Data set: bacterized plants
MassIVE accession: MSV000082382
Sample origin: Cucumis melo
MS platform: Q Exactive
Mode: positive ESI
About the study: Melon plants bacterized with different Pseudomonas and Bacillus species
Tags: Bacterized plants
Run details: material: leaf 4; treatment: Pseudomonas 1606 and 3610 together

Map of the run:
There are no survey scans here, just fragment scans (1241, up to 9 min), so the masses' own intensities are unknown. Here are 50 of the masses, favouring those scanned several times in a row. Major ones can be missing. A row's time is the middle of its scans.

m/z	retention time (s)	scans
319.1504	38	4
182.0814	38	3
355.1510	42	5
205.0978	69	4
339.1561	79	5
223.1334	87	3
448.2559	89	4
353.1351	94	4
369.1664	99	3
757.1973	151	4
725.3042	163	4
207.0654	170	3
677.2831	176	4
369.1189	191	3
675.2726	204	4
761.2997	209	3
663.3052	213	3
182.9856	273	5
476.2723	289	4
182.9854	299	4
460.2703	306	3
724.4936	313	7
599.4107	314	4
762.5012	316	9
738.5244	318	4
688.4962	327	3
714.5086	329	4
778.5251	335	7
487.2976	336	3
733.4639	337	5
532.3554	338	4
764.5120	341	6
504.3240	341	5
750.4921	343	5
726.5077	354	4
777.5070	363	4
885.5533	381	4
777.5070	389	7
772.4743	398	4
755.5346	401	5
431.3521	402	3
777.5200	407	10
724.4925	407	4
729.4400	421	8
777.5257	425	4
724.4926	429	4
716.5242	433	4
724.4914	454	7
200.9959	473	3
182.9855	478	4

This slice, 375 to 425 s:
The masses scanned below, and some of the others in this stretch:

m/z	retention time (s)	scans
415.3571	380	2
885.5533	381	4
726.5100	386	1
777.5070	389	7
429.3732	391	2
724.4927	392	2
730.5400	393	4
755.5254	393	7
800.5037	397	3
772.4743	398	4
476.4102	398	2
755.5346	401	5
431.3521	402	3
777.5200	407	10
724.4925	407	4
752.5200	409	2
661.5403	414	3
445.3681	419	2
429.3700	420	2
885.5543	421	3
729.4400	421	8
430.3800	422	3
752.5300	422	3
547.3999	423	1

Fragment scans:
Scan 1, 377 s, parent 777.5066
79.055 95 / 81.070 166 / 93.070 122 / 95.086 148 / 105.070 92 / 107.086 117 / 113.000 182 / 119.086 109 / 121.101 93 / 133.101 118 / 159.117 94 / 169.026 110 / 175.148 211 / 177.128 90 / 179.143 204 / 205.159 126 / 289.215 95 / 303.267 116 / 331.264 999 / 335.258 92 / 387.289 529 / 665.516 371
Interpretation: Fragments with one fitting formula: 159.117 C12H15+, 133.101 C10H13+, 121.101 C9H13+, 119.086 C9H11+, 107.086 C8H11+, 105.070 C8H9+, 95.086 C7H11+, 93.070 C7H9+, 81.070 C6H9+, 79.055 C6H7+. Formula: undetermined. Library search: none.

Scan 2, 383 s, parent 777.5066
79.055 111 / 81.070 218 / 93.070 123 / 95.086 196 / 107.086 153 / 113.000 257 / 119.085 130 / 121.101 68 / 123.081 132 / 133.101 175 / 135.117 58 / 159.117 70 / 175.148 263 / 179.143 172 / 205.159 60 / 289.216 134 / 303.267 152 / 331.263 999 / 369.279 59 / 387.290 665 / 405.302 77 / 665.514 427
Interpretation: Fragments with one fitting formula: 159.117 C12H15+, 135.117 C10H15+, 133.101 C10H13+, 123.081 C8H11O+, 121.101 C9H13+, 119.085 C9H11+, 107.086 C8H11+, 95.086 C7H11+, 93.070 C7H9+, 81.070 C6H9+, 79.055 C6H7+. Formula: undetermined. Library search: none.

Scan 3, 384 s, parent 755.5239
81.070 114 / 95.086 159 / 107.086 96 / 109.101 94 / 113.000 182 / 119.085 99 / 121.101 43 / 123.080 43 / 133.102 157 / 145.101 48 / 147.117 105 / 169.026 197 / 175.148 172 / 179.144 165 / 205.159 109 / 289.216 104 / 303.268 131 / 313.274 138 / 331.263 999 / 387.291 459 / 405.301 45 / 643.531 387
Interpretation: Tentative formulas, best first: C42H76O9P+ 0.53. If right, neutral C42H75O9P, [M+H]+. Assuming C42H76O9P+: assigned product ions: 643.531 C41H71O5+, 405.301 C25H41O4+, 387.291 C25H39O3+, 331.263 C22H35O2+, 313.274 C19H37O3+, 303.268 C21H35O+, 289.216 C19H29O2+, 205.159 C14H21O+, 179.144 C12H19O+, 175.148 C13H19+, 169.026 C4H10O5P+, 147.117 C11H15+, 145.101 C11H13+, 133.102 C10H13+, 123.080 C8H11O+, 121.101 C9H13+, 119.085 C9H11+, 113.000 CH6O4P+, 109.101 C8H13+, 107.086 C8H11+, 95.086 C7H11+, 81.070 C6H9+. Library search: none.

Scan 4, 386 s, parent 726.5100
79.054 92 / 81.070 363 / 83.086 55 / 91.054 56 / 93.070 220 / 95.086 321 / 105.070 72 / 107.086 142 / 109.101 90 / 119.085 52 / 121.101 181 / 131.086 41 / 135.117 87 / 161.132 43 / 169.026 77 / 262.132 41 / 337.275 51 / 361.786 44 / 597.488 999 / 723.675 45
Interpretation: [M+NH4]+ of C40H69O8P; a weak lead is CCC=CCC=CCC=CCCCCCCCC(=O)OC(COC(=O)CCCCCCCC=CCC=CCCCCC)COP(=O)(O)OC or something close to it. Confidence 0.65. Likely class: Glycerophospholipids.
Fragment ions:
- m/z 337.275 C21H37O3+
- m/z 169.026 C4H10O5P+
- m/z 161.132 C12H17+
- m/z 135.117 C10H15+
- m/z 131.086 C10H11+
- m/z 121.101 C9H13+
- m/z 119.085 C9H11+
- m/z 109.101 C8H13+
- m/z 107.086 C8H11+
- m/z 105.070 C8H9+
- m/z 95.086 C7H11+
- m/z 93.070 C7H9+
- m/z 91.054 C7H7+
- m/z 83.086 C6H11+
- m/z 81.070 C6H9+
- m/z 79.054 C6H7+

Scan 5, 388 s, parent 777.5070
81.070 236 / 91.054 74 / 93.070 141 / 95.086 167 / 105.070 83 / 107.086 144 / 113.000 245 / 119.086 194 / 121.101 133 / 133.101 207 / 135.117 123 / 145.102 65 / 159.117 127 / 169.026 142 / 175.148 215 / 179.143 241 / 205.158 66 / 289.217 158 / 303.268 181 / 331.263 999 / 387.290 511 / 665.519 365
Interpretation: Fragments with one fitting formula: 159.117 C12H15+, 145.102 C11H13+, 135.117 C10H15+, 133.101 C10H13+, 121.101 C9H13+, 119.086 C9H11+, 107.086 C8H11+, 105.070 C8H9+, 95.086 C7H11+, 93.070 C7H9+, 91.054 C7H7+, 81.070 C6H9+. Formula: undetermined. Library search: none.

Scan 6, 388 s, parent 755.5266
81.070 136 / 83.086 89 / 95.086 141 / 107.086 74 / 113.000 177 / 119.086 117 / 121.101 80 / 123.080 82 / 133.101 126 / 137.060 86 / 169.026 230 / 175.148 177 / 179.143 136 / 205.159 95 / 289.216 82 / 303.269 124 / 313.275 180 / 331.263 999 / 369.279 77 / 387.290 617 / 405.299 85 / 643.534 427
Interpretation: Fragments with one fitting formula: 133.101 C10H13+, 123.080 C8H11O+, 121.101 C9H13+, 119.086 C9H11+, 107.086 C8H11+, 95.086 C7H11+, 83.086 C6H11+, 81.070 C6H9+. Formula: undetermined. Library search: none.

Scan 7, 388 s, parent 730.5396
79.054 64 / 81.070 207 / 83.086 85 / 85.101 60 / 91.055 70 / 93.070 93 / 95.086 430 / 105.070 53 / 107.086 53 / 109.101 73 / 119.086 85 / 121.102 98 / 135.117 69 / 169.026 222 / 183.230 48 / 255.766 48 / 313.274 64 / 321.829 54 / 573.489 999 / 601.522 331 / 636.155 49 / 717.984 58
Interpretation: Best ion formula, uncertain: C40H77NO8P+. Confidence 0.55.
Fragment ions:
- m/z 601.522 C39H69O4+
- m/z 573.489 C37H65O4+
- m/z 313.274 C19H37O3+
- m/z 169.026 C4H10O5P+
- m/z 135.117 C10H15+
- m/z 121.102 C9H13+
- m/z 119.086 C9H11+
- m/z 109.101 C8H13+
- m/z 107.086 C8H11+
- m/z 105.070 C8H9+
- m/z 95.086 C7H11+
- m/z 93.070 C7H9+
- m/z 91.055 C7H7+
- m/z 85.101 C6H13+
- m/z 83.086 C6H11+
- m/z 81.070 C6H9+
- m/z 79.054 C6H7+

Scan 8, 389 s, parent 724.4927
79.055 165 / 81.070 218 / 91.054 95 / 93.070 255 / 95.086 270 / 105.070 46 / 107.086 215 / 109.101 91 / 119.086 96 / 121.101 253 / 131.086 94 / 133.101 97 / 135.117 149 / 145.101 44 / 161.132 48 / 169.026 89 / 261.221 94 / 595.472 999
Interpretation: Likely CCC=CCC=CCC=CCCCCCCCC(=O)OCC(COP(=O)(O)OC)OC(=O)CCCCCCCC=CCC=CCC=CCC or a close isomer (C40H67O8P, [M+NH4]+). Confidence 0.81.
Fragment ions:
- m/z 261.221 C18H29O+
- m/z 169.026 C4H10O5P+
- m/z 161.132 C12H17+
- m/z 145.101 C11H13+
- m/z 135.117 C10H15+
- m/z 133.101 C10H13+
- m/z 131.086 C10H11+
- m/z 121.101 C9H13+
- m/z 119.086 C9H11+
- m/z 109.101 C8H13+
- m/z 107.086 C8H11+
- m/z 105.070 C8H9+
- m/z 95.086 C7H11+
- m/z 93.070 C7H9+
- m/z 91.054 C7H7+
- m/z 81.070 C6H9+
- m/z 79.055 C6H7+

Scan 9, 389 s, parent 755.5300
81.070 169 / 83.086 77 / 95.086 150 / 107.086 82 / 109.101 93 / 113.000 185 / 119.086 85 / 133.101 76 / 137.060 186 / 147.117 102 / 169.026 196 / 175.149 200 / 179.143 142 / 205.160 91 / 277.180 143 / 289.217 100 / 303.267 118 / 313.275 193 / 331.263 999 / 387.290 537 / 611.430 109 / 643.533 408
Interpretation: Fragments with one fitting formula: 147.117 C11H15+, 133.101 C10H13+, 119.086 C9H11+, 109.101 C8H13+, 107.086 C8H11+, 95.086 C7H11+, 83.086 C6H11+, 81.070 C6H9+. Formula: undetermined. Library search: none.

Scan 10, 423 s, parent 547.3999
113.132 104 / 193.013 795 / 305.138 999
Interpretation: Composition C33H55O6+; not identified further. Confidence 1.00.
Fragment ions:
- m/z 305.138 C17H21O5+
- m/z 193.013 C9H5O5+
- m/z 113.132 C8H17+

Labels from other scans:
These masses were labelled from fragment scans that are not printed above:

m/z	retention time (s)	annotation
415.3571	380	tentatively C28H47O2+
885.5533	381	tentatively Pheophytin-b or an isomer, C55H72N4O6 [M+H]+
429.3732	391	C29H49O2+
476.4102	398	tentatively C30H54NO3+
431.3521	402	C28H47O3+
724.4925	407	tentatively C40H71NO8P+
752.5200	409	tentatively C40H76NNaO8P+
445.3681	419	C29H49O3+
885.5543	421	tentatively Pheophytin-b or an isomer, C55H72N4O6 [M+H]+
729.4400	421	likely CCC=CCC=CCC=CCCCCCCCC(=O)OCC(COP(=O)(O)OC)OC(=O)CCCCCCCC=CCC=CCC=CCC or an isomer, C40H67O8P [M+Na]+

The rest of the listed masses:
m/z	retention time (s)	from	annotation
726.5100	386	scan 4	tentatively CCC=CCC=CCC=CCCCCCCCC(=O)OC(COC(=O)CCCCCCCC=CCC=CCCCCC)COP(=O)(O)OC or an isomer, C40H69O8P [M+NH4]+
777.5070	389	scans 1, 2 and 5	unknown
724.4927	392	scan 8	likely CCC=CCC=CCC=CCCCCCCCC(=O)OCC(COP(=O)(O)OC)OC(=O)CCCCCCCC=CCC=CCC=CCC or an isomer, C40H67O8P [M+NH4]+
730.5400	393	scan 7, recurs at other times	tentatively C40H77NO8P+ (perhaps background, or a peak's tail)
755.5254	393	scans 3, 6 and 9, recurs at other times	unknown (perhaps background, or a peak's tail)
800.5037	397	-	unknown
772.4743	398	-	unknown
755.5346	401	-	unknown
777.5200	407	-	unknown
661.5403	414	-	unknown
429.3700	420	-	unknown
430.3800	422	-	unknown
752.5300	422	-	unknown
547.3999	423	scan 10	C33H55O6+